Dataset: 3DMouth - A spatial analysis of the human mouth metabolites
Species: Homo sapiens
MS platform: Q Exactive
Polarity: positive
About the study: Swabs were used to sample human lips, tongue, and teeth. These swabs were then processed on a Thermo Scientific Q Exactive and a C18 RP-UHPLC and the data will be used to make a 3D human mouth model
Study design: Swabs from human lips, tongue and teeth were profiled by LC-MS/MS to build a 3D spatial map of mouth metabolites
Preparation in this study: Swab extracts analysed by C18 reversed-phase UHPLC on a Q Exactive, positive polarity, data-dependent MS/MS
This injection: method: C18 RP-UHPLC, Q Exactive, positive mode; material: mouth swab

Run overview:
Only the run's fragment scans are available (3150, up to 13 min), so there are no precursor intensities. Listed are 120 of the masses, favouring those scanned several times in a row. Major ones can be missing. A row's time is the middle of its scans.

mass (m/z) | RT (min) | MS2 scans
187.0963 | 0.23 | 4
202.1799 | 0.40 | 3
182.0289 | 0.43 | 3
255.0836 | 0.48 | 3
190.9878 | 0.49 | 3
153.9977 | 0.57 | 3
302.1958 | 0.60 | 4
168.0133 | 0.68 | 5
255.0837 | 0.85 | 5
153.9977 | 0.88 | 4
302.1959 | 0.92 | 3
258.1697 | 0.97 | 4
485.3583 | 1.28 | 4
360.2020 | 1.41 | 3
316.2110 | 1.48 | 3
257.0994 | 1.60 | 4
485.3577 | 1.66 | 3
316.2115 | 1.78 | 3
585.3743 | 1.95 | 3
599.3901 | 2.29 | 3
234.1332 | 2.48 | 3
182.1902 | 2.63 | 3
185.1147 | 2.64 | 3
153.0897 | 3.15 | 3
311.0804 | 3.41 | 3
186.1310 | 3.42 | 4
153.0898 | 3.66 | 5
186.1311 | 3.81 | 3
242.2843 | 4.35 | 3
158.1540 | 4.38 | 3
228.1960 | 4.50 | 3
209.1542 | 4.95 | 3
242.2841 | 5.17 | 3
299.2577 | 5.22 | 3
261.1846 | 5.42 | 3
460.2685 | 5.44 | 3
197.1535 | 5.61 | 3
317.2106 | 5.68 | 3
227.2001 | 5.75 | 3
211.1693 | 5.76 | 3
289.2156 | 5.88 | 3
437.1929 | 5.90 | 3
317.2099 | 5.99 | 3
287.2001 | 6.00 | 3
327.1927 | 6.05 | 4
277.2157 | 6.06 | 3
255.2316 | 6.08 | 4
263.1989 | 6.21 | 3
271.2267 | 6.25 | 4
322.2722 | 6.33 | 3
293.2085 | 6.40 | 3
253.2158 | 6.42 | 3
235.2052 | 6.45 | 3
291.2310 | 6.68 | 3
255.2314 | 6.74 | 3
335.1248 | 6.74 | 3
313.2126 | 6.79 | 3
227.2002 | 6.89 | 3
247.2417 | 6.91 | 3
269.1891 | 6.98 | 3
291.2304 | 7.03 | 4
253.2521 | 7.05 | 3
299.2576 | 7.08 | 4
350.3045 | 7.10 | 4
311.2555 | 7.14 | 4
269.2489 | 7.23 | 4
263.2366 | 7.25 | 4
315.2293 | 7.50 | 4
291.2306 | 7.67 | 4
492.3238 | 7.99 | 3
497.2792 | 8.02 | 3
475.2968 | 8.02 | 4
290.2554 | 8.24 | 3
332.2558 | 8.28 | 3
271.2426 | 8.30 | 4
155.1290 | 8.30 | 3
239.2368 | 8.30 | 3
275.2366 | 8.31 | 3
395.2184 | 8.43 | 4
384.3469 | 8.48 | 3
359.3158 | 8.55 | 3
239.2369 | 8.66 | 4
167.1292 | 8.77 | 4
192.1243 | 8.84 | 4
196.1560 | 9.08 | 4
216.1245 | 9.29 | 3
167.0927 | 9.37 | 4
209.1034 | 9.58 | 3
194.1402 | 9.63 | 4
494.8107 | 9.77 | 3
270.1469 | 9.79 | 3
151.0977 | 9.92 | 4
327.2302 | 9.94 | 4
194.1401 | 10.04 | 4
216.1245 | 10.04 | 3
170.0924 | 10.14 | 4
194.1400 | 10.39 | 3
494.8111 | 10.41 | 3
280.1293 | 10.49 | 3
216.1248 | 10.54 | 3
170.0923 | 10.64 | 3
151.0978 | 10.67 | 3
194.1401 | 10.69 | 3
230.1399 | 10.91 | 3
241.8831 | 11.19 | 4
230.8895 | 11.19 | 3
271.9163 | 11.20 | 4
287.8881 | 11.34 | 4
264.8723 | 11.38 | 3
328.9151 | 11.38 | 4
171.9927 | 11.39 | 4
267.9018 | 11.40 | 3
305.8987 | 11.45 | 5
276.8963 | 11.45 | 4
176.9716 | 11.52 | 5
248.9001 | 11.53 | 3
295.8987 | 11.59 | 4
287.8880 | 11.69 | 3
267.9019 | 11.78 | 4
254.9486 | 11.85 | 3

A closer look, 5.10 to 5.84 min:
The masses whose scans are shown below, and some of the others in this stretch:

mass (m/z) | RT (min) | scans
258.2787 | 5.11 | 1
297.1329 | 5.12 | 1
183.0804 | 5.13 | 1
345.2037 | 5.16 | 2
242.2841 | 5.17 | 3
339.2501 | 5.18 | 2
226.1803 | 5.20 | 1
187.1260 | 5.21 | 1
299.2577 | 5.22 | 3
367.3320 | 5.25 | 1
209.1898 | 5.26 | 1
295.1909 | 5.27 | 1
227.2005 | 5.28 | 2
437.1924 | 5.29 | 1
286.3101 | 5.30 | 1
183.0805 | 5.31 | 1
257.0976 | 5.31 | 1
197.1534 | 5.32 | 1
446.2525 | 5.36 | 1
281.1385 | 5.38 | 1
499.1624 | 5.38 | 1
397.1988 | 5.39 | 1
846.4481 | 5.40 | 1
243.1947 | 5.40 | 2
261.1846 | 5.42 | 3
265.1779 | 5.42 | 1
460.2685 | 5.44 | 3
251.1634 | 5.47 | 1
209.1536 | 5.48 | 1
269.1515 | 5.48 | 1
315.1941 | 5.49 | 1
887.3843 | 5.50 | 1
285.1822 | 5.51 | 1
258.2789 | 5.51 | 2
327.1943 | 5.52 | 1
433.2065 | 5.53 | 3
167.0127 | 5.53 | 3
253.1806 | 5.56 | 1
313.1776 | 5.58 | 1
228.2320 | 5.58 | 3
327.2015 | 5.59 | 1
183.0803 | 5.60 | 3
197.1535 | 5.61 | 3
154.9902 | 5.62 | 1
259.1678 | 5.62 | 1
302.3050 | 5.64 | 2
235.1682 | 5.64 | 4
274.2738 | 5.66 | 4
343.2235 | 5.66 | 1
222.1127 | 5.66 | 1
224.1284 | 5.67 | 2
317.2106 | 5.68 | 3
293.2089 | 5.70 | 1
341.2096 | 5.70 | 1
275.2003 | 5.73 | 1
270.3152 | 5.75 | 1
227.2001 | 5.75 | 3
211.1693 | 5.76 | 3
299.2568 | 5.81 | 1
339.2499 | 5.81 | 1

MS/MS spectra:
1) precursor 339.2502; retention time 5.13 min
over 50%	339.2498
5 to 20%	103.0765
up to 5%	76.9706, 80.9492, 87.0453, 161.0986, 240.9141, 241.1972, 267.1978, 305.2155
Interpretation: The ion is C18H36NaO4+. This ion alone may not settle the call.

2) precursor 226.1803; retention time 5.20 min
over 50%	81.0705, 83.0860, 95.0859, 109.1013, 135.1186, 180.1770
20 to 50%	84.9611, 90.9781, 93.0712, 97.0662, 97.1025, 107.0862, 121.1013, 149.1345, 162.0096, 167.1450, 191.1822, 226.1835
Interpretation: Best ion formula, uncertain: C13H24NO2+.

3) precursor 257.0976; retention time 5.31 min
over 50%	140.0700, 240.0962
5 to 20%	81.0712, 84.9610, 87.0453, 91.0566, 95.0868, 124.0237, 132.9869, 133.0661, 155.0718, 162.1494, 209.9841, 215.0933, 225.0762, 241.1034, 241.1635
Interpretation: Fragments with one fitting formula: 95.0868 C7H11+, 87.0453 C4H7O2+.

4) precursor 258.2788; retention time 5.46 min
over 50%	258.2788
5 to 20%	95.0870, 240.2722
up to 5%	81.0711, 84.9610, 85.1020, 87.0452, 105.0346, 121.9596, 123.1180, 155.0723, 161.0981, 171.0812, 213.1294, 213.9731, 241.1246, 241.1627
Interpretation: Best ion formula, uncertain: C16H36NO+. This scan alone may not settle the call.

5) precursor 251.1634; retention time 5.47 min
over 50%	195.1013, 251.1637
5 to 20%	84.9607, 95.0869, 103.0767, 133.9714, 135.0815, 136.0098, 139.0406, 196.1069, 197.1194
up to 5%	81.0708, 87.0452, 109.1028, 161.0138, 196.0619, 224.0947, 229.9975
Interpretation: Ion C15H23O3+, likely [M+H]+ of C15H22O3; structure open. This scan alone may not settle the call. Estimated probability 0.89.
Possible structures for C15H22O3 [M+H]+ (probability):
- 3,5-Di-Tert-Butyl-4-Hydroxybenzoic Acid, CC(C)(C)c1cc(C(=O)O)cc(C(C)(C)C)c1O, p=0.15
- other, p=0.85
Assigned peaks:
- m/z 81.0708 C6H9+
- m/z 87.0452 C4H7O2+
- m/z 95.0869 C7H11+
- m/z 103.0767 C5H11O2+
- m/z 135.0815 C9H11O+
- m/z 195.1013 C11H15O3+ loss of C4H8
- m/z 251.1637 precursor

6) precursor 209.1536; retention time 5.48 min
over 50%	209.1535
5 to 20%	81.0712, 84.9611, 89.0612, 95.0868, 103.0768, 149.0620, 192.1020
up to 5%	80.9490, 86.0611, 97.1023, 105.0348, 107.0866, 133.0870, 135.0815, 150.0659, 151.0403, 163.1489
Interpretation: The ion is C13H21O2+. This scan alone may not settle the call.

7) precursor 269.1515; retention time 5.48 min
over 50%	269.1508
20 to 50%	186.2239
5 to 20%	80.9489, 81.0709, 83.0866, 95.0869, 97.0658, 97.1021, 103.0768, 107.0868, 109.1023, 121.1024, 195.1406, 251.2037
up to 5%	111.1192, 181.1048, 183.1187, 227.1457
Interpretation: Fragments with one fitting formula: 121.1024 C9H13+, 109.1023 C8H13+, 107.0868 C8H11+, 97.1021 C7H13+, 97.0658 C6H9O+, 83.0866 C6H11+, 81.0709 C6H9+.

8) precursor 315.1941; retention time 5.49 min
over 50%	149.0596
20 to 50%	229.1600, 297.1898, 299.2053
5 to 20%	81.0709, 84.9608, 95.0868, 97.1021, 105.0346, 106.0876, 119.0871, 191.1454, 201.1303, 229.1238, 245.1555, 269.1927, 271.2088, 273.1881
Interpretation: Fragments with one fitting formula: 97.1021 C7H13+, 95.0868 C7H11+, 81.0709 C6H9+.

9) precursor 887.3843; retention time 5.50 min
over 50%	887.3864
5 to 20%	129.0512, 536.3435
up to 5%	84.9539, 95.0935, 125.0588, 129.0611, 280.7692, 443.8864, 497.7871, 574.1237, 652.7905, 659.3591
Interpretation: Best ion formula, uncertain: C40H64NaO20+. This scan alone may not settle the call.

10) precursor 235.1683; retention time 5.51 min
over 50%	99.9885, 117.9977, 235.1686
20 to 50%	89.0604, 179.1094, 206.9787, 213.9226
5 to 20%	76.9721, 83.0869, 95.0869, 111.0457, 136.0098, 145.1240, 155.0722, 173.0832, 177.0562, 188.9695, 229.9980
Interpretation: Fragments with one fitting formula: 89.0604 C4H9O2+. Often a marker: 89.0604 (polyethylene glycol unit); isomers are possible.

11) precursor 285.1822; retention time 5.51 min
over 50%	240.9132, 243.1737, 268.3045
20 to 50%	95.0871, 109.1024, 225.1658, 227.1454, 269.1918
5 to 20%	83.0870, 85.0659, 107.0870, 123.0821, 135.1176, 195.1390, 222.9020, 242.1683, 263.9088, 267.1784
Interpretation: Neutral losses: C2H2O to 243.1737. Fragments with one fitting formula: 135.1176 C10H15+, 109.1024 C8H13+, 85.0659 C5H9O+.

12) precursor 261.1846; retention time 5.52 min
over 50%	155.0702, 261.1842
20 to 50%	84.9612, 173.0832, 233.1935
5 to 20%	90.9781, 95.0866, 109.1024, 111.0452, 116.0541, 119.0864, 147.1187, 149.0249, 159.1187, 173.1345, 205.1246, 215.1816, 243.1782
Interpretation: Best ion formula, uncertain: C17H25O2+.

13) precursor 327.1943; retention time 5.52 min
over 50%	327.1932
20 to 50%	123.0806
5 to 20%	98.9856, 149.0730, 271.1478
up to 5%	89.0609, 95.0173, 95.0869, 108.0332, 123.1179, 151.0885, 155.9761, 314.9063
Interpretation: Ion C19H28NaO3+, likely [M+Na]+ of C19H28O3; structure open. This ion alone may not settle the call. Estimated probability 0.82.
Assigned peaks:
- m/z 123.0806 C8H11O+
- m/z 123.1179 C9H15+
- m/z 327.1932 precursor

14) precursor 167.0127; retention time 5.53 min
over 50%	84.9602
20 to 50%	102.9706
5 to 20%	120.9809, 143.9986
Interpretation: Reads as inorganic or metal-containing ion. Estimated probability 0.80.

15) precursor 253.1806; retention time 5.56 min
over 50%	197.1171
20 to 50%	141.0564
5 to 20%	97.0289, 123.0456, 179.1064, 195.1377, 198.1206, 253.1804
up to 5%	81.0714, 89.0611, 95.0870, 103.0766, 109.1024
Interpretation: Best ion formula, uncertain: C15H25O3+. Estimated probability 0.76.
Assigned peaks:
- m/z 97.0289 C5H5O2+
- m/z 103.0766 C5H11O2+
- m/z 109.1024 C8H13+
- m/z 179.1064 C11H15O2+ loss of C4H10O
- m/z 195.1377 C12H19O2+ loss of C3H6O
- m/z 197.1171 C11H17O3+ loss of C4H8
- m/z 253.1804 precursor

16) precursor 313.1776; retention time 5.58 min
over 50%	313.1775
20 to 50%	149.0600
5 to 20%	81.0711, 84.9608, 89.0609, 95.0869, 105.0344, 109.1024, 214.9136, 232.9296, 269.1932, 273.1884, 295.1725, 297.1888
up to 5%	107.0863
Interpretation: Fragments with one fitting formula: 109.1024 C8H13+, 107.0863 C8H11+, 89.0609 C4H9O2+, 81.0711 C6H9+. Tentative formulas, best first: C13H30O6P+ 0.33.

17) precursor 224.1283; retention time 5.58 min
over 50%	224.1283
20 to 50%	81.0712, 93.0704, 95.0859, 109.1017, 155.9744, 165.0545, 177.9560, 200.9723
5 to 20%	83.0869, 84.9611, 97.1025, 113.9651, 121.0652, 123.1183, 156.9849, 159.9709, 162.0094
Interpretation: Best ion formula, uncertain: C12H18NO3+. This scan alone may not settle the call.

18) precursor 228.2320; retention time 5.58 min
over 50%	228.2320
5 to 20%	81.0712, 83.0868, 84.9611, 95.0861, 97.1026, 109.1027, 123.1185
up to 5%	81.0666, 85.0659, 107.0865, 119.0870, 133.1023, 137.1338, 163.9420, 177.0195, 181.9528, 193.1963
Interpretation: The ion is C14H30NO+. May be an in-source fragment.

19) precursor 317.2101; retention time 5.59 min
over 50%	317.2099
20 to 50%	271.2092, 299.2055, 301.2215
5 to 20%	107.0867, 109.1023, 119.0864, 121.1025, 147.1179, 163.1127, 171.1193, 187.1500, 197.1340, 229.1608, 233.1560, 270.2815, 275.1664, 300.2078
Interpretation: Fragments with one fitting formula: 163.1127 C11H15O+, 147.1179 C11H15+, 121.1025 C9H13+, 119.0864 C9H11+, 109.1023 C8H13+, 107.0867 C8H11+.

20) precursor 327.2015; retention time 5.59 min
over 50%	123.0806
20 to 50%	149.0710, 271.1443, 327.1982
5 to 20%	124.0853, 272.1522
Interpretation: Best ion formula, uncertain: C14H31O8+. This spectrum alone may not be enough to confirm it. Estimated probability 0.80.
Assigned peaks:
- m/z 123.0806 C8H11O+

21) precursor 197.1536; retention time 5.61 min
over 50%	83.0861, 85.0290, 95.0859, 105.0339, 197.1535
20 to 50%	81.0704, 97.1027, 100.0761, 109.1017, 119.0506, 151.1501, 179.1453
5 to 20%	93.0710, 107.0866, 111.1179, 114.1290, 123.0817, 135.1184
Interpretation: The ion is C12H21O2+. Estimated probability 0.98.
Assigned peaks:
- m/z 81.0704 C6H9+
- m/z 83.0861 C6H11+
- m/z 85.0290 C4H5O2+
- m/z 93.0710 C7H9+
- m/z 95.0859 C7H11+
- m/z 107.0866 C8H11+ loss of C4H10O2
- m/z 109.1017 C8H13+ loss of C4H8O2
- m/z 111.1179 C8H15+ loss of C4H6O2
- m/z 123.0817 C8H11O+ loss of C4H10O
- m/z 197.1535 precursor

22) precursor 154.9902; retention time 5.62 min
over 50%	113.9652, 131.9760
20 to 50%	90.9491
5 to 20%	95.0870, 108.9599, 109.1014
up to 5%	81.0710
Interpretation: Likely iron adduct ion: FeC4H7N2O+. Estimated probability 0.92.

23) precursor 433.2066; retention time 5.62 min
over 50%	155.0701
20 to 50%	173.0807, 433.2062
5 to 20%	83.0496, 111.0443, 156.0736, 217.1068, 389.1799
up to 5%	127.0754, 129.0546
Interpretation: Tentatively 1,4,7,14,17,20-hexaoxacyclohexacosane-8,13,21,26-tetrone, O=C1CCCCC(=O)OCCOCCOC(=O)CCCCC(=O)OCCOCCO1 (C20H32O10, [M+H]+). Estimated probability 0.67. Class: Carboxylic acids and derivatives.
Possible structures for C20H32O10 [M+H]+ (probability):
- 1,4,7,14,17,20-hexaoxacyclohexacosane-8,13,21,26-tetrone, O=C1CCCCC(=O)OCCOCCOC(=O)CCCCC(=O)OCCOCCO1, p=0.67
- other, p=0.33
Assigned peaks:
- m/z 83.0496 C5H7O+
- m/z 111.0443 C6H7O2+
- m/z 127.0754 C7H11O2+
- m/z 129.0546 C6H9O3+
- m/z 155.0701 C8H11O3+
- m/z 173.0807 C8H13O4+
- m/z 217.1068 C10H17O5+
- m/z 389.1799 C18H29O9+ loss of C2H4O
- m/z 433.2062 precursor

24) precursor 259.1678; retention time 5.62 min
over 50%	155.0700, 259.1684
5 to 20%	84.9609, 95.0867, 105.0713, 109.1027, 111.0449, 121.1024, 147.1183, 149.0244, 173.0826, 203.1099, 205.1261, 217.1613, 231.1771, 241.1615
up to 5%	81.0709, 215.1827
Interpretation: Fragments with one fitting formula: 121.1024 C9H13+, 111.0449 C6H7O2+, 95.0867 C7H11+, 81.0709 C6H9+.

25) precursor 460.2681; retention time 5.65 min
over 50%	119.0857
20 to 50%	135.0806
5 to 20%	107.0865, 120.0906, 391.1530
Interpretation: Fragments with one fitting formula: 119.0857 C9H11+, 107.0865 C8H11+. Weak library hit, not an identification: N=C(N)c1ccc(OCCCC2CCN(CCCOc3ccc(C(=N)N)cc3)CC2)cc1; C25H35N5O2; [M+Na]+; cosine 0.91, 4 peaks.

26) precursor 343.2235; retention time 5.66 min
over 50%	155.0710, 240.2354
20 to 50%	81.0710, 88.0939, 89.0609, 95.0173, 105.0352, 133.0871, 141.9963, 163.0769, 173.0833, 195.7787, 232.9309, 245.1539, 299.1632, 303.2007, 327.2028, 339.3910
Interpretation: Fragments with one fitting formula: 155.0710 C8H11O3+, 133.0871 C6H13O3+, 89.0609 C4H9O2+, 81.0710 C6H9+. Often a marker: 133.0871 (polyethylene glycol unit), 89.0609 (polyethylene glycol unit); isomers are possible.

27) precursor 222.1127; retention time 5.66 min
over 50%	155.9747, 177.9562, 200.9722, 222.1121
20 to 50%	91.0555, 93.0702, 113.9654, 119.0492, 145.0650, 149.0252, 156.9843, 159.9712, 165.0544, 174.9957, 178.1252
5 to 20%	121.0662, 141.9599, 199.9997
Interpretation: The ion is C12H16NO3+.

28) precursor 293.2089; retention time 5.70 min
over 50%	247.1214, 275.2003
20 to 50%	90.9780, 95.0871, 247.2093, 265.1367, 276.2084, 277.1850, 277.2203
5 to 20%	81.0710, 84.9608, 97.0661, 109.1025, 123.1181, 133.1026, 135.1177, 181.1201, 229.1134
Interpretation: Neutral losses: H2O to 275.2003. Fragments with one fitting formula: 123.1181 C9H15+, 97.0661 C6H9O+, 81.0710 C6H9+.

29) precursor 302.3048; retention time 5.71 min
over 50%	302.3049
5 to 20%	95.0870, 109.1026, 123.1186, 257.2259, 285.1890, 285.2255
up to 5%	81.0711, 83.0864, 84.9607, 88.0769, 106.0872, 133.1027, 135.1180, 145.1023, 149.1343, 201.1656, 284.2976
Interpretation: Best ion formula, uncertain: C18H40NO2+.

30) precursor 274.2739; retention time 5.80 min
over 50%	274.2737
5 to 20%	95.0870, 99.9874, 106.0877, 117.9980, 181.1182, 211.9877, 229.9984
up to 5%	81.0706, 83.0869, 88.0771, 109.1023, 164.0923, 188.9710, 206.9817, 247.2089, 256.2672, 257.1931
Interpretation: Ion C16H36NO2+, likely [M+NH4]+ of C16H32O2; structure open.

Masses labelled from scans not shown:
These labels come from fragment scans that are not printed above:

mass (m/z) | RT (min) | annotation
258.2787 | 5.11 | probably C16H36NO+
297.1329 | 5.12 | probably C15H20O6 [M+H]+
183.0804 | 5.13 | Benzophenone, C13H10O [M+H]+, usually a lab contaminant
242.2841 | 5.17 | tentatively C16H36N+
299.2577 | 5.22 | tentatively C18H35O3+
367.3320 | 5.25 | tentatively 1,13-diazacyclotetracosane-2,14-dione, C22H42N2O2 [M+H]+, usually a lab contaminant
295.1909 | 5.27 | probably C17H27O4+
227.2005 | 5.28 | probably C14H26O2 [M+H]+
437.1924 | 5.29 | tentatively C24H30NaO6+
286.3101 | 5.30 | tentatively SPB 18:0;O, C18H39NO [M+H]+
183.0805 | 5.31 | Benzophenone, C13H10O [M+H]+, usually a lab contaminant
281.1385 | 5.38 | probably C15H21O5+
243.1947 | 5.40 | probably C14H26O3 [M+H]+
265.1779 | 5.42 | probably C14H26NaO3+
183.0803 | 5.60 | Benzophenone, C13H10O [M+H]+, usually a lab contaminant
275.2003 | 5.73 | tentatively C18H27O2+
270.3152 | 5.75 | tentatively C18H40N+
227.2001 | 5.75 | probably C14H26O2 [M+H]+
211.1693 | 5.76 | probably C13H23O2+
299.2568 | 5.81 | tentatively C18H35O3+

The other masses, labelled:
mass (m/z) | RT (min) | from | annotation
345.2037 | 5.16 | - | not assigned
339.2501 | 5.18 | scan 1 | probably C18H36NaO4+
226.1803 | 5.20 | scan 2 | tentatively C13H24NO2+
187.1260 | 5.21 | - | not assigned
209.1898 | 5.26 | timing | probably [M+H-H2O]+ of the molecule that gives 227.2005 (C14H26O2)
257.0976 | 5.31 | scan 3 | not assigned
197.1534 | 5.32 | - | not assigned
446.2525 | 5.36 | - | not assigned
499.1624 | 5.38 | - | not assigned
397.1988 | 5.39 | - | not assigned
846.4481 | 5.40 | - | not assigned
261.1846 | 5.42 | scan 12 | tentatively C17H25O2+
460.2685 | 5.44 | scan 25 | not assigned
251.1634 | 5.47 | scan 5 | probably C15H22O3 [M+H]+
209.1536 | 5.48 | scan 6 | probably C13H21O2+
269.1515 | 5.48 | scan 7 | not assigned
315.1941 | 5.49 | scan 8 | not assigned
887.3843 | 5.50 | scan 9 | tentatively C40H64NaO20+
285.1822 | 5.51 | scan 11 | not assigned
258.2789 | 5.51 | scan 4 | tentatively C16H36NO+
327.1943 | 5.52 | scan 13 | probably C19H28O3 [M+Na]+
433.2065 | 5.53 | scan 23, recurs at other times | tentatively 1,4,7,14,17,20-hexaoxacyclohexacosane-8,13,21,26-tetrone, C20H32O10 [M+H]+, usually a lab contaminant (perhaps background, or a peak's tail)
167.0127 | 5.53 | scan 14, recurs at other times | probably an inorganic or metal-containing ion (perhaps background, or a peak's tail)
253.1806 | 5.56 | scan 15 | tentatively C15H25O3+
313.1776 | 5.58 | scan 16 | not assigned
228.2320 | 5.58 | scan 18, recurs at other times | probably C14H30NO+ (perhaps background, or a peak's tail)
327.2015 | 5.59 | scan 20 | tentatively C14H31O8+
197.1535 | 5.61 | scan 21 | C12H21O2+
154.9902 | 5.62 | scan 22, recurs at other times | probably an iron adduct ion (perhaps background, or a peak's tail)
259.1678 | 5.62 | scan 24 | not assigned
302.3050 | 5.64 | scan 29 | tentatively C18H40NO2+
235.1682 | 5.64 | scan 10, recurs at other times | not assigned (perhaps background, or a peak's tail)
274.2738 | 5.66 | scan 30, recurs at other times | probably C16H32O2 [M+NH4]+ (perhaps background, or a peak's tail)
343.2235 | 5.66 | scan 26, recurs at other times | not assigned (perhaps background, or a peak's tail)
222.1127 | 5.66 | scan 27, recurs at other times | probably C12H16NO3+ (perhaps background, or a peak's tail)
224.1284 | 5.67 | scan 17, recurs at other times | tentatively C12H18NO3+ (perhaps background, or a peak's tail)
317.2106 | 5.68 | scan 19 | not assigned
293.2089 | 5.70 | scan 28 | not assigned
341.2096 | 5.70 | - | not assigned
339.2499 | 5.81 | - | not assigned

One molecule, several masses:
- At 5.28 min, 2 masses probably come from one molecule, C14H26O2: 227.2005 [M+H]+ and 209.1898 [M+H-H2O]+.